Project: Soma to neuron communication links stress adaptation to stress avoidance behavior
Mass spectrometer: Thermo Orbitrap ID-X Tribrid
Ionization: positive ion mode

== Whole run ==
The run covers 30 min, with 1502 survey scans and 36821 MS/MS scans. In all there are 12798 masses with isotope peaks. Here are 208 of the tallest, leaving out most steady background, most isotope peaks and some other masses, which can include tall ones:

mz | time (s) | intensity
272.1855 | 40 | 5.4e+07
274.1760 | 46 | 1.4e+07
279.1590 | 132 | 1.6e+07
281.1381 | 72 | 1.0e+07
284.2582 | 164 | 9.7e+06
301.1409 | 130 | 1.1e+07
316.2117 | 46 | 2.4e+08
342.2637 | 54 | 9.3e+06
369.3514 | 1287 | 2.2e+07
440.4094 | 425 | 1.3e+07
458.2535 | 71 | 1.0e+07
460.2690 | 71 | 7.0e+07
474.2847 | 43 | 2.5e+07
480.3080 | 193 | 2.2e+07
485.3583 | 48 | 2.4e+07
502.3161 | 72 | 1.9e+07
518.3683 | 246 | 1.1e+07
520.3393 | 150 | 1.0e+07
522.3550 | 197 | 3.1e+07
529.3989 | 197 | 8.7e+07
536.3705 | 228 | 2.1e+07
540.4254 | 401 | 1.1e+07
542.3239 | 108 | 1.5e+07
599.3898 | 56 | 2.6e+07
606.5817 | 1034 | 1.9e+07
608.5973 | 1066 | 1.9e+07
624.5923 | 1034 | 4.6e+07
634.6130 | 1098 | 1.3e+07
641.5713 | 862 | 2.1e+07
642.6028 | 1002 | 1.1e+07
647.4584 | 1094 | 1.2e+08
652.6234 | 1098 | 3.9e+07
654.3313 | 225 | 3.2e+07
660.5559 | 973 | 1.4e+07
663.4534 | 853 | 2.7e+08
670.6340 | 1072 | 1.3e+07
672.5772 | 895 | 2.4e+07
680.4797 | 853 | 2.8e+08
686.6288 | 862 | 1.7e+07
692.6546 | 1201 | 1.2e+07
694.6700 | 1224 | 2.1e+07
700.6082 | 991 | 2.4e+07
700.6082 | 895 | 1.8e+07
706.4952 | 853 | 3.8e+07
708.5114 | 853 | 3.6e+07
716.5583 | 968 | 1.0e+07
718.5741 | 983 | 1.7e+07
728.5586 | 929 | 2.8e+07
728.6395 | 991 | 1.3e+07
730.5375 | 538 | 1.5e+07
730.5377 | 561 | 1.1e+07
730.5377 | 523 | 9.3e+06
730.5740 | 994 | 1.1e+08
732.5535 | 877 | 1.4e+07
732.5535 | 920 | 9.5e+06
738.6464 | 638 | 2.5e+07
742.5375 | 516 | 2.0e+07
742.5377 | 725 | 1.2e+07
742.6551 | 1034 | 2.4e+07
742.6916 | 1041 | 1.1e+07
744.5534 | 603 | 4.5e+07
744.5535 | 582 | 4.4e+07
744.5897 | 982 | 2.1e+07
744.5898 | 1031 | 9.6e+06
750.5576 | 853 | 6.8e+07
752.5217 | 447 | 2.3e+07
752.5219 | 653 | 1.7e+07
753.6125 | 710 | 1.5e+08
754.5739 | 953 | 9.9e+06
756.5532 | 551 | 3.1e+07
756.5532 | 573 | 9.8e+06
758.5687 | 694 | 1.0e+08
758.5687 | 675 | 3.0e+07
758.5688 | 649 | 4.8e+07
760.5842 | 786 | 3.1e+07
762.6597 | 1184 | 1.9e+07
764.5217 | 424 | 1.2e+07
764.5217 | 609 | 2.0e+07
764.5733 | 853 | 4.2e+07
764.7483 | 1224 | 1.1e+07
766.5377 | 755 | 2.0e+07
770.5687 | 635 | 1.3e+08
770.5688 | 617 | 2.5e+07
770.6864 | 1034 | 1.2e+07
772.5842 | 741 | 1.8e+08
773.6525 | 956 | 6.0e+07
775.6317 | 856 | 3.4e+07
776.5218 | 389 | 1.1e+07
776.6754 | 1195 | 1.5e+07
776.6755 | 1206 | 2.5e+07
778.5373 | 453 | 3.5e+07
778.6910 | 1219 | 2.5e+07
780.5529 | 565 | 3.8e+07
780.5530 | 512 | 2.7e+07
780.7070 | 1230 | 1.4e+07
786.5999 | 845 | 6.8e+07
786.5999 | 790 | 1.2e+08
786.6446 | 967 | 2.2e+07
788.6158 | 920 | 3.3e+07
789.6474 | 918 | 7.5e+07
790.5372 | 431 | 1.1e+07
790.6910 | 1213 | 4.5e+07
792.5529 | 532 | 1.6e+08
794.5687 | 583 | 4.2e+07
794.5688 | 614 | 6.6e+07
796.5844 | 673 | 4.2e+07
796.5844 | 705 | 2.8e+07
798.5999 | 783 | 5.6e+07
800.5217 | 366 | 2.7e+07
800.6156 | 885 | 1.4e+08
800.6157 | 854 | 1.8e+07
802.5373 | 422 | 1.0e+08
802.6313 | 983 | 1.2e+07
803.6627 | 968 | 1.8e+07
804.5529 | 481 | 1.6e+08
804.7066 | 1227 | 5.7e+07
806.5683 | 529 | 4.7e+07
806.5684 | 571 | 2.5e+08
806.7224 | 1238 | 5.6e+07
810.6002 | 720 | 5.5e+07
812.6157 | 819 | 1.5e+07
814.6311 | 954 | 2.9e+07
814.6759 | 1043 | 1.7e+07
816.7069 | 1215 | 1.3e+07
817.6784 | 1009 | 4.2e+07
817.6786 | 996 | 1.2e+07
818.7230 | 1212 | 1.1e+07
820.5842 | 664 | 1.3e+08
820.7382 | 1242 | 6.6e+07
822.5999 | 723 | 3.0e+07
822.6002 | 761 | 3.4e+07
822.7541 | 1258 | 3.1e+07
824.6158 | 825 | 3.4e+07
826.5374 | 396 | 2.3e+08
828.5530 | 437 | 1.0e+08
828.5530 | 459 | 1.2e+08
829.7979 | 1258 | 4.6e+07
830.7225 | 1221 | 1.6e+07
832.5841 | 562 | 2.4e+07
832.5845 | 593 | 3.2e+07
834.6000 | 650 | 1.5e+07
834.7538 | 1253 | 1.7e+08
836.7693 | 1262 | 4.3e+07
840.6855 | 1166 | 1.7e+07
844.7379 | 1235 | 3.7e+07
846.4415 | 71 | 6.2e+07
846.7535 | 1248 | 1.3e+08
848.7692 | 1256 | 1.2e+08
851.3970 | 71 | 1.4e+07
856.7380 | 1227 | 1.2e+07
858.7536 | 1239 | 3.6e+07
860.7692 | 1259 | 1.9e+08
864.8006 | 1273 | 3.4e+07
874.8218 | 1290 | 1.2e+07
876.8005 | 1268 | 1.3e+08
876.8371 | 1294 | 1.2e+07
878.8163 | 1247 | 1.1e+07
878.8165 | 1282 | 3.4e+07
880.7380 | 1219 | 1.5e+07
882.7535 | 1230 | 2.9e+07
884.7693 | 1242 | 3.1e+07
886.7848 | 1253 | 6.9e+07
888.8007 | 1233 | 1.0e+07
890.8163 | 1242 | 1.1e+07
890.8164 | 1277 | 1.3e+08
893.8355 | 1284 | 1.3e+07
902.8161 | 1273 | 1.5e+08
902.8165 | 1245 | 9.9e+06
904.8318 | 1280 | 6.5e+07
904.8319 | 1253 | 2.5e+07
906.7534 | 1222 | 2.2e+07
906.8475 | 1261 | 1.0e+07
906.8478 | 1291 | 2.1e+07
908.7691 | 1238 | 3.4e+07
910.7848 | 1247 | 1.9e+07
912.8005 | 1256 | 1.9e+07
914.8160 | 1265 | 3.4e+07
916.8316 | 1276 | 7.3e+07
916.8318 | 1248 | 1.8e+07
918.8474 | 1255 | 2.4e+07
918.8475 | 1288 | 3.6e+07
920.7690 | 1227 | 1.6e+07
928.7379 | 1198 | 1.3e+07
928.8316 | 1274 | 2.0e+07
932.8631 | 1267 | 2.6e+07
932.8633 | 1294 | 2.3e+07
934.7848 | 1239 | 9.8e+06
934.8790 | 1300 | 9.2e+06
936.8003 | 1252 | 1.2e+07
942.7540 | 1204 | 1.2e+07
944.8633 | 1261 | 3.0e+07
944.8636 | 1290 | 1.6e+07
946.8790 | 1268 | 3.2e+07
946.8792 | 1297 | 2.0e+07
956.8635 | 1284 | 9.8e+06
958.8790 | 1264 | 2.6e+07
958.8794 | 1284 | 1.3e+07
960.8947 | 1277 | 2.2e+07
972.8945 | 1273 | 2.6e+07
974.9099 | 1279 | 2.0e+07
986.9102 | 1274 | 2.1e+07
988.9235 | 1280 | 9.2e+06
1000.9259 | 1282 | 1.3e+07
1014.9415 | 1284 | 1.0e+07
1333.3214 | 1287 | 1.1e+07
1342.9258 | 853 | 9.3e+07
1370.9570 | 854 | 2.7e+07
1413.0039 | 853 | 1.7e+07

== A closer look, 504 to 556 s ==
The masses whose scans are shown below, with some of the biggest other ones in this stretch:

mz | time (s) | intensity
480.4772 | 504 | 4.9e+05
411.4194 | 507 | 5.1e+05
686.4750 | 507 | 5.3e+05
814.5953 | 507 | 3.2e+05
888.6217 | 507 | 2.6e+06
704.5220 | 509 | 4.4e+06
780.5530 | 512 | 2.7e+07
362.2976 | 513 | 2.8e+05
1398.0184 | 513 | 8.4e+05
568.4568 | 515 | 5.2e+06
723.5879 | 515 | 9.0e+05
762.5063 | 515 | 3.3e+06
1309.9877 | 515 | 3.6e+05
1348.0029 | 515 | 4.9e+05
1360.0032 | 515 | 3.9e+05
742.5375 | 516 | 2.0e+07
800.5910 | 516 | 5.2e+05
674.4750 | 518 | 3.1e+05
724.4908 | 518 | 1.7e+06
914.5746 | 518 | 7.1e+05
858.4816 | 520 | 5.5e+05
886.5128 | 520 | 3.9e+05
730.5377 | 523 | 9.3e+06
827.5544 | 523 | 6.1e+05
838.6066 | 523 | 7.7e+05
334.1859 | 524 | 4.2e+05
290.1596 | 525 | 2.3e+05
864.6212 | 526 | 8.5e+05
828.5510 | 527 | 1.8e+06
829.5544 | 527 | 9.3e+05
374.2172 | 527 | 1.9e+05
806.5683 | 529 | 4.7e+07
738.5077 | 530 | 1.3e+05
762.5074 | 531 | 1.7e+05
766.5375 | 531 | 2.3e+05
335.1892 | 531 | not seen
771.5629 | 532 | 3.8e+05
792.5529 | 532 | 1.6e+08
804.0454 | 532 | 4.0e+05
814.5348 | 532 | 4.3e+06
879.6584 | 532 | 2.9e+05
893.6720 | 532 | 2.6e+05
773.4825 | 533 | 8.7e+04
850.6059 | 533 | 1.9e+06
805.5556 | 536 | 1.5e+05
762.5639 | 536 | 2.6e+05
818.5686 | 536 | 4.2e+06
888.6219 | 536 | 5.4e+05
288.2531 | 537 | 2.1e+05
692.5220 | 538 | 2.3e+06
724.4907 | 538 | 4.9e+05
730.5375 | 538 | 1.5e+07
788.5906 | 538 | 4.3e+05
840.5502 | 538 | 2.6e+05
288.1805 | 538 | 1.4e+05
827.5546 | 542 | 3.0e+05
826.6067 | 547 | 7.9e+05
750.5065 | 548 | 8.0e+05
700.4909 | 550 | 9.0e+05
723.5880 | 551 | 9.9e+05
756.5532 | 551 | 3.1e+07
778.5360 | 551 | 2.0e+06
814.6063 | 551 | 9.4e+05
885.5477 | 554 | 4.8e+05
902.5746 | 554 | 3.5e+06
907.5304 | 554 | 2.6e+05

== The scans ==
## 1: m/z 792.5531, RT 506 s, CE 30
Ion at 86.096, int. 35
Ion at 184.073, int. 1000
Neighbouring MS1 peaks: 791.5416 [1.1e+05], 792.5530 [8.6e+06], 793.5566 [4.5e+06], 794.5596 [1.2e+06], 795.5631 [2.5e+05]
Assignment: Best ion formula, uncertain: C45H79NO8P+.
Peak formulas, by exact mass: 184.073 = C5H15NO4P+

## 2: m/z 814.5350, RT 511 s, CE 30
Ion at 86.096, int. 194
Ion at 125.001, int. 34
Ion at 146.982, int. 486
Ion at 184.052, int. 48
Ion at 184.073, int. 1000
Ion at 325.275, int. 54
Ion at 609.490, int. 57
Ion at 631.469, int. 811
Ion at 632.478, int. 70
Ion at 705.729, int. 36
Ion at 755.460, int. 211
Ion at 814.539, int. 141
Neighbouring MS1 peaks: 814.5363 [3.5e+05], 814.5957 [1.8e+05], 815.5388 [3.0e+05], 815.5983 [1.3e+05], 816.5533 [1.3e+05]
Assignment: Ion formula C45H78NNaO8P+; adduct and structure open. (p = 0.99).
Peak formulas, by exact mass: 814.539 = C45H78NNaO8P+ precursor; 755.460 = C42H69NaO8P+ (loss of C3H9N); 146.982 = C2H5NaO4P+; 86.096 = C5H12N+

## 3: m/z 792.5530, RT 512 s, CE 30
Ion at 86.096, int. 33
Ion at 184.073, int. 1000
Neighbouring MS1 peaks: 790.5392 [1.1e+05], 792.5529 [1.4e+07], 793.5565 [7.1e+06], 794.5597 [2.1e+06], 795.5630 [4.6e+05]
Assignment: Best ion formula, uncertain: C45H79NO8P+.
Peak formulas, by exact mass: 184.073 = C5H15NO4P+

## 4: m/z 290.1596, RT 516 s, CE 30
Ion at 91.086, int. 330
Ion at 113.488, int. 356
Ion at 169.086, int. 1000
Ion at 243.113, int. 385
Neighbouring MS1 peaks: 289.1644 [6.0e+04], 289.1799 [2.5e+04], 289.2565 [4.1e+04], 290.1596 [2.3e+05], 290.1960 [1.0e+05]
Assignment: Ion formula C13H24NO6+; adduct and structure open. A better scan would help confirm this. Much of the strong signal is not assigned to this ion.

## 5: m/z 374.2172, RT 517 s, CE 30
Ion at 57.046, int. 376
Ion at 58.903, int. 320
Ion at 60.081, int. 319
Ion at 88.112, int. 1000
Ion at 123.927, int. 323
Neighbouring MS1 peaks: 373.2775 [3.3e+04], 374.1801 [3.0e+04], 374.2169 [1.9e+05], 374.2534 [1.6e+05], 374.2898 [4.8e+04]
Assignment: Best ion formula, uncertain: C18H32NO7+. A better scan would help confirm this. (p = 0.84) The spectrum may be mixed.
Peak formulas, by exact mass: 88.112 = C5H14N+; 60.081 = C3H10N+

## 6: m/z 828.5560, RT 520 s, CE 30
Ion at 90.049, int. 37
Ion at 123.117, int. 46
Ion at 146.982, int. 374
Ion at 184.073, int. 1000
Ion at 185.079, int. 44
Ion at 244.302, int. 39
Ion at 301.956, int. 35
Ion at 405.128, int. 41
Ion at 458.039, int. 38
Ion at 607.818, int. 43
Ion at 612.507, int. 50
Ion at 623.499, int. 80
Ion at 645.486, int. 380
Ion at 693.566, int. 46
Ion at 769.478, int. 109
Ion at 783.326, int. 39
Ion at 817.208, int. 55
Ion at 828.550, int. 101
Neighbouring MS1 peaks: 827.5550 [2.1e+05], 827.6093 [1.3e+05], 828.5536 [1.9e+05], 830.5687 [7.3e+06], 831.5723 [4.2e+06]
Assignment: Likely the lipid PC 40:9 (C48H78NO8P, [M+H]+). A better scan would help confirm this. (p = 0.71).
Peak formulas, by exact mass: 828.550 = C48H79NO8P+ precursor; 769.478 = C45H70O8P+ (loss of C3H9N); 645.486 = C43H65O4+; 623.499 = C34H72O7P+; 184.073 = C5H15NO4P+; 123.117 = C9H15+

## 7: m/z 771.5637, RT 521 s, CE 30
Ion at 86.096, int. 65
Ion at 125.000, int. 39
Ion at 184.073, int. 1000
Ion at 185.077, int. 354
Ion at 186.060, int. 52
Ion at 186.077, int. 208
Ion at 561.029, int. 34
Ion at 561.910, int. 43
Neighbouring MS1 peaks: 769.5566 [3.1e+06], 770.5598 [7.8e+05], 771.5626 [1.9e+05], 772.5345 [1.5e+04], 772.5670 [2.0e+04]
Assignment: Likely the lipid PC 34:4 (C42H76NO8P, [M+NH4]+). (p = 0.77).
Peak formulas, by exact mass: 184.073 = C5H15NO4P+; 86.096 = C5H12N+

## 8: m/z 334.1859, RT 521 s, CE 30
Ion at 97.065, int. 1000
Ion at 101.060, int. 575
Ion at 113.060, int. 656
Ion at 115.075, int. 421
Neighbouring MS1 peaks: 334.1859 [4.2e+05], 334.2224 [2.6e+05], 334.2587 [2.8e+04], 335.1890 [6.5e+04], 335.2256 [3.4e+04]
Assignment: Ion formula C15H28NO7+; adduct and structure open. (p = 0.95).
Peak formulas, by exact mass: 115.075 = C6H11O2+; 113.060 = C6H9O2+; 101.060 = C5H9O2+; 97.065 = C6H9O+

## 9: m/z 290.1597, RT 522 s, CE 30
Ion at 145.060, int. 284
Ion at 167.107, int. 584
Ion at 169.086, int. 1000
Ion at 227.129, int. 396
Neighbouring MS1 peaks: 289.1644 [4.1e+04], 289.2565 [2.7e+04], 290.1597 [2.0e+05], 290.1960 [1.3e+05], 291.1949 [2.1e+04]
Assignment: Best ion formula, uncertain: C13H24NO6+. (p = 0.58).
Peak formulas, by exact mass: 169.086 = C9H13O3+; 167.107 = C10H15O2+

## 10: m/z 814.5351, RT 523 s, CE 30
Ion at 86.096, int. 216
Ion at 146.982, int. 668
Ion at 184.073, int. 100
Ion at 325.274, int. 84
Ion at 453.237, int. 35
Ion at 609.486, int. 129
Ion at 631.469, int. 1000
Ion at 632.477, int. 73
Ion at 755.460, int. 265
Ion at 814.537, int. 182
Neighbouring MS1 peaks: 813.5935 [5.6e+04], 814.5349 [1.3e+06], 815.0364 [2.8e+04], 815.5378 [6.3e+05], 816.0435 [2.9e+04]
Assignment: Likely formula C45H78NO8P ([M+Na]+, ion C45H78NNaO8P+). (p = 0.99).
Peak formulas, by exact mass: 814.537 = C45H78NNaO8P+ precursor; 755.460 = C42H69NaO8P+ (loss of C3H9N); 609.486 = C40H65O4+; 146.982 = C2H5NaO4P+; 86.096 = C5H12N+

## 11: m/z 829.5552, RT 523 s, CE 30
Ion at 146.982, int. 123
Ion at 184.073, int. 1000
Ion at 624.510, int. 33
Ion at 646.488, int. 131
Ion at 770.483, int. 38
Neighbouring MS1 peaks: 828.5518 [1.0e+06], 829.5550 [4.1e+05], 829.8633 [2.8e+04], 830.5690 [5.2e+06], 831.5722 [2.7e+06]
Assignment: Best ion formula, uncertain: C46H80NNaO8P+. The selected precursor is its M+1 isotope peak. (p = 0.83)

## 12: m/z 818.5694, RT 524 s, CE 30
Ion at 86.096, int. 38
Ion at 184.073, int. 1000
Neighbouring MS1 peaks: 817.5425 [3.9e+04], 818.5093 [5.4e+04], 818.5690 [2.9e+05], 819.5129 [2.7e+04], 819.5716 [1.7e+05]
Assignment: Ion formula C47H81NO8P+; adduct and structure open. (p = 0.94).
Peak formulas, by exact mass: 184.073 = C5H15NO4P+

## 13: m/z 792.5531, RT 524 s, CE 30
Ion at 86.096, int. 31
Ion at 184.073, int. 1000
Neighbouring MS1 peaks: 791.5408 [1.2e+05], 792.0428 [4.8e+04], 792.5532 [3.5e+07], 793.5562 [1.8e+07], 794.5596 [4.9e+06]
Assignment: Elutes with scan 10, and together they fit one molecule, C45H78NO8P, as [M+Na]+ there and [M+H]+ here. So this ion is probably C45H79NO8P+.
Peak formulas, by exact mass: 184.073 = C5H15NO4P+

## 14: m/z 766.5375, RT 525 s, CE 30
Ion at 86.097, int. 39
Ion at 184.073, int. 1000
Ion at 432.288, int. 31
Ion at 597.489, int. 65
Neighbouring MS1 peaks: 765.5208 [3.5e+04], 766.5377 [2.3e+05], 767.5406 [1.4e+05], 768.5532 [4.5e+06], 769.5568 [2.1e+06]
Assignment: Likely formula C43H76NO8P ([M+H]+, ion C43H77NO8P+). (p = 0.88). Likely class: Glycerophospholipids.
Peak formulas, by exact mass: 184.073 = C5H15NO4P+

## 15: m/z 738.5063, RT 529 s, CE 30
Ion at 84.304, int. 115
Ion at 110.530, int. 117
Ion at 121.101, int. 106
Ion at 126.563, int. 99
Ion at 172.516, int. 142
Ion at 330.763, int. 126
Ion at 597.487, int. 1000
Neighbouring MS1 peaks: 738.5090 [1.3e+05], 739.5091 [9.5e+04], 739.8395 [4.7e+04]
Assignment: Ion formula C41H73NO8P+; adduct and structure open. (p = 0.92).
Peak formulas, by exact mass: 597.487 = C39H65O4+; 121.101 = C9H13+

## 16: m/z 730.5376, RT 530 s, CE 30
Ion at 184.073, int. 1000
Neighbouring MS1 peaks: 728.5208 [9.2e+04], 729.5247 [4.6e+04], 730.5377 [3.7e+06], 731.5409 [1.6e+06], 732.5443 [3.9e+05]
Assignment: Ion formula C40H77NO8P+; adduct and structure open. (p = 1.00). Likely class: Glycerophospholipids.
Peak formulas, by exact mass: 184.073 = C5H15NO4P+

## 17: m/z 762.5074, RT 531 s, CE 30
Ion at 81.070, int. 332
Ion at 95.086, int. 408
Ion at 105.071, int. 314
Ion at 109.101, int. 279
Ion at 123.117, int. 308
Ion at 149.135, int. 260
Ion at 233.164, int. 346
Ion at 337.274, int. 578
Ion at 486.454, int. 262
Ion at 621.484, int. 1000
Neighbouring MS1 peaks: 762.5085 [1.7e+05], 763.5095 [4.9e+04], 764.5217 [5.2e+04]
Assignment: phosphatidylethanolamine; PE 38:7; C43H72NO8P; [M+H]+. Sum composition; the individual chains are not resolved.
Peak formulas, by exact mass: 123.117 = C9H15+; 109.101 = C8H13+; 95.086 = C7H11+; 81.070 = C6H9+

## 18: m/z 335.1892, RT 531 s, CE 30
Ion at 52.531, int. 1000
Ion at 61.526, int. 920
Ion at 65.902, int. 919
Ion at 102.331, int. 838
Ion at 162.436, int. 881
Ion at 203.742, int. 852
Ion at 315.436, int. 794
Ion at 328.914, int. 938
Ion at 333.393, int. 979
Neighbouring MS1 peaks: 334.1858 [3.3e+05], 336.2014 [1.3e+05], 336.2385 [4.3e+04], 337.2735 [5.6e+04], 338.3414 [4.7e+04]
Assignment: Best ion formula, uncertain: C15H28NO7+. The selected precursor is its M+1 isotope peak.

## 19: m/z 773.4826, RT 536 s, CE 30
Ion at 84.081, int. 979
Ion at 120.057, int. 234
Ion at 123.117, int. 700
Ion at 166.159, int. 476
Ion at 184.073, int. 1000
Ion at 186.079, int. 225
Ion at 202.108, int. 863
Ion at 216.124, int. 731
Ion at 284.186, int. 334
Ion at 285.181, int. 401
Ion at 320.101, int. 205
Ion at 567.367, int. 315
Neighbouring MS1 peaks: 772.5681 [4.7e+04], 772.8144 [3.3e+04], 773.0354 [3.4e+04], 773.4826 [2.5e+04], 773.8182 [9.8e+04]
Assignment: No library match. No confident formula. Low-mass fragments fit 166.159 C11H20N+, 123.117 C9H15+, 84.081 C5H10N+. Commonly read as 84.081 (lysine or pipecolate immonium), though other structures fit. The spectrum may be mixed.

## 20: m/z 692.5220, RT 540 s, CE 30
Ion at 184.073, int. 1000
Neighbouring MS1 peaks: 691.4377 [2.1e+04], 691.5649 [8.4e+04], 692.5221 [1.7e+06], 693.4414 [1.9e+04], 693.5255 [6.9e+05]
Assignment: Likely formula C37H74NO8P ([M+H]+, ion C37H75NO8P+). (p = 0.99).
Peak formulas, by exact mass: 184.073 = C5H15NO4P+

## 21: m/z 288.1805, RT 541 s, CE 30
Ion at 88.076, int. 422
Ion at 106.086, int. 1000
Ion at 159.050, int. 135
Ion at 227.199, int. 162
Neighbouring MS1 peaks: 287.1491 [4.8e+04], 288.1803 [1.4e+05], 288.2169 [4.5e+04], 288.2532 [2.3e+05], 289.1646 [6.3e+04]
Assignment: Ion formula C14H26NO5+; adduct and structure open. A better scan would help confirm this. (p = 0.95) The spectrum may be mixed.
Peak formulas, by exact mass: 106.086 = C4H12NO2+; 88.076 = C4H10NO+
Ranked candidates for C14H25NO5 [M+H]+: O=C(O)CC1(CC(=O)N(CCO)CCO)CCCCC1 (28%); other (72%)

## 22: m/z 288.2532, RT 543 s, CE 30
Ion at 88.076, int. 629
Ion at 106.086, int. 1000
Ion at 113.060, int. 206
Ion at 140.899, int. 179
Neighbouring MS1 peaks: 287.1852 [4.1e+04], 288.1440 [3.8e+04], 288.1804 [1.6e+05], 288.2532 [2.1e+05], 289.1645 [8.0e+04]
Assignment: Tentatively Lauryl diethanolamide, CCCCCCCCCCCC(=O)N(CCO)CCO or a related isomer (C16H33NO3, [M+H]+). (p = 0.64) The spectrum may be mixed.
Peak formulas, by exact mass: 113.060 = C6H9O2+; 106.086 = C4H12NO2+; 88.076 = C4H10NO+
Ranked candidates for C16H33NO3 [M+H]+: Lauryl diethanolamide, CCCCCCCCCCCC(=O)N(CCO)CCO (32%); other (68%)

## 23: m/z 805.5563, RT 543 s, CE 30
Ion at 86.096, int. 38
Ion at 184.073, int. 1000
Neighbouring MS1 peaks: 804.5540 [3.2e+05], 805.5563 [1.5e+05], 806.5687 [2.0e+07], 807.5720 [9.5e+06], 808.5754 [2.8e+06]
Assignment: [M+H]+ of PC 38:7, C46H78NO8P. The selected precursor is its M+1 isotope peak. (p = 0.92)

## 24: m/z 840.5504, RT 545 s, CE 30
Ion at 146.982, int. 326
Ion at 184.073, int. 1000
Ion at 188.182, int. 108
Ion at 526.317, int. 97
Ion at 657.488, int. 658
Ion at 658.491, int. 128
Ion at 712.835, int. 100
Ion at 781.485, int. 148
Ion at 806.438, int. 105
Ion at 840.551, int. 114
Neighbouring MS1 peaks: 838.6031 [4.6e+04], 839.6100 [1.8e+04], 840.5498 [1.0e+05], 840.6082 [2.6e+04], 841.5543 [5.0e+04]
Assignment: Best ion formula, uncertain: C47H80NNaO8P+. (p = 0.51). Likely class: Glycerophospholipids.
Peak formulas, by exact mass: 840.551 = C47H80NNaO8P+ precursor; 657.488 = C44H65O4+; 146.982 = C2H5NaO4P+

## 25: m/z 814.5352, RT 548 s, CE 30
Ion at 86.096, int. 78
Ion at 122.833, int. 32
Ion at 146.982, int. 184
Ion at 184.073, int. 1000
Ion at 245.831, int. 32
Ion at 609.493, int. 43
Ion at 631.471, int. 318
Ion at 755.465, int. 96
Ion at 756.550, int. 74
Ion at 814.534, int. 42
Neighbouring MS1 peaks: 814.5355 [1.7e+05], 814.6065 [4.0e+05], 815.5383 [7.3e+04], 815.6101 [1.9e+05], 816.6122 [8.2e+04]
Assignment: Best ion formula, uncertain: C45H78NNaO8P+. (p = 0.67) The spectrum may be mixed.
Peak formulas, by exact mass: 814.534 = C45H78NNaO8P+ precursor; 631.471 = C42H63O4+; 146.982 = C2H5NaO4P+; 86.096 = C5H12N+

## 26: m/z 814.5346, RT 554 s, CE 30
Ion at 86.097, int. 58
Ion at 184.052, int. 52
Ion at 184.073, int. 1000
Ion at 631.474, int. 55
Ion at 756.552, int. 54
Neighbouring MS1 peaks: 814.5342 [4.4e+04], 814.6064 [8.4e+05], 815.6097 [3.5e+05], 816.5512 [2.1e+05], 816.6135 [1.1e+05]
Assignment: Ion formula C45H78NNaO8P+; adduct and structure open. (p = 0.95) Likely class: Glycerophospholipids. A better scan would help confirm this. The spectrum may be mixed.
Peak formulas, by exact mass: 86.097 = C5H12N+

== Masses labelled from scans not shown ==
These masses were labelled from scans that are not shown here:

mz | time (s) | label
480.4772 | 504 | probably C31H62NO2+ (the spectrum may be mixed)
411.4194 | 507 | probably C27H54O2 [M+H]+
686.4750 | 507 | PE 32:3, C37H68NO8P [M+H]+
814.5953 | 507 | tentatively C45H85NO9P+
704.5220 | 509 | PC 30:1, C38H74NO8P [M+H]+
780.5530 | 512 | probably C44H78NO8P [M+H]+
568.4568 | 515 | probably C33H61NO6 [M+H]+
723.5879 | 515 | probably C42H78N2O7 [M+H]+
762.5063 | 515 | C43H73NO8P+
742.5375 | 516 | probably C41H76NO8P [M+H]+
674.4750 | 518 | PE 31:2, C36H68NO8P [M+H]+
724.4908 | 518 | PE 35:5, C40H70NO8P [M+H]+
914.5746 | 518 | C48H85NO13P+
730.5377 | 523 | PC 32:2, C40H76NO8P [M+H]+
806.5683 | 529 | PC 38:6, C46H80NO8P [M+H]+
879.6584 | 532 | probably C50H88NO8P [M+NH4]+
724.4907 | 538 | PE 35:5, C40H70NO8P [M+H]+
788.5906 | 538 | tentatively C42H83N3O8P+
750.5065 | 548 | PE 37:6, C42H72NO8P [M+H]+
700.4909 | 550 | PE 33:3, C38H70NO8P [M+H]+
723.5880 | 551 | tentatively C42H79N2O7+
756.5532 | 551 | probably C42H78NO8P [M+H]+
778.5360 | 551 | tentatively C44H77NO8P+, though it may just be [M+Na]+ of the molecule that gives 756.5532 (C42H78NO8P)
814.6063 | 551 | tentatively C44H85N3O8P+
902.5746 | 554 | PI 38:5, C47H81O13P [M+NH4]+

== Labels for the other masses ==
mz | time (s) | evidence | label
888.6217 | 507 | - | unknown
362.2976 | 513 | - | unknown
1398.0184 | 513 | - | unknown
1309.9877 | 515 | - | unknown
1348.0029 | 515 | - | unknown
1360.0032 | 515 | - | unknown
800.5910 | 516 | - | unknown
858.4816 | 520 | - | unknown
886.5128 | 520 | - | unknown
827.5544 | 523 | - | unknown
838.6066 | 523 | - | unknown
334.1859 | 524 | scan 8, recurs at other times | C15H28NO7+ (perhaps background, or a peak's tail)
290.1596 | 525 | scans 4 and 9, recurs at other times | probably C13H24NO6+ (the spectrum may be mixed) (perhaps background, or a peak's tail)
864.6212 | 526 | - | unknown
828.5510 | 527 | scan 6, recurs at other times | likely PC 40:9, C48H78NO8P [M+H]+ (perhaps background, or a peak's tail)
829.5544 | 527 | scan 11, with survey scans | probably an isotope peak of 828.5510
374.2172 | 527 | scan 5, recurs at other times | tentatively C18H32NO7+ (the spectrum may be mixed) (perhaps background, or a peak's tail)
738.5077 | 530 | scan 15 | C41H73NO8P+
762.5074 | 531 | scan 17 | PE 38:7, C43H72NO8P [M+H]+
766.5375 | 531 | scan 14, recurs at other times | probably C43H76NO8P [M+H]+ (perhaps background, or a peak's tail)
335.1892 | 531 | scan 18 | perhaps an isotope peak of C15H28NO7+ (not in the survey scan, so doubtful)
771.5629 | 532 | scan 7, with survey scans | probably an isotope peak of 770.5600, and not the ion that its scan alone suggests
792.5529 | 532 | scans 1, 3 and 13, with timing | probably [M+H]+ of the molecule that gives 814.5348 (C45H78NO8P)
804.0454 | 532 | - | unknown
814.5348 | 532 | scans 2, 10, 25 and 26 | probably C45H78NO8P [M+Na]+
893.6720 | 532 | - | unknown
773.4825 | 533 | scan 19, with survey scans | probably an isotope peak of 773.1487
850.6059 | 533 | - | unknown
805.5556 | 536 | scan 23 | perhaps an isotope peak of C46H79NO8P+
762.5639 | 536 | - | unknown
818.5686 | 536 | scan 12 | C47H81NO8P+
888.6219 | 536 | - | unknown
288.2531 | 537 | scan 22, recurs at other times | tentatively Lauryl diethanolamide or an isomer, C16H33NO3 [M+H]+ (the spectrum may be mixed), usually a lab contaminant (perhaps background, or a peak's tail)
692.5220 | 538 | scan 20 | probably C37H74NO8P [M+H]+
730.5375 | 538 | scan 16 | C40H77NO8P+
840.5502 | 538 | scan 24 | tentatively C47H80NNaO8P+
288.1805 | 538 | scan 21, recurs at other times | probably C14H26NO5+ (the spectrum may be mixed) (perhaps background, or a peak's tail)
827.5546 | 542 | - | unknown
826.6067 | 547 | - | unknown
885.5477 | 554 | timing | probably [M+H]+ of the molecule that gives 902.5746 (PI 38:5)
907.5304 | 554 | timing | probably [M+Na]+ of the molecule that gives 902.5746 (PI 38:5)

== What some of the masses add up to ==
- At 532 s, 2 masses probably come from one molecule, C45H78NO8P: 814.5348 [M+Na]+ and 792.5529 [M+H]+.
- At 554 s, 3 masses probably come from one molecule, PI 38:5 (C47H81O13P): 902.5746 [M+NH4]+, 885.5477 [M+H]+ and 907.5304 [M+Na]+.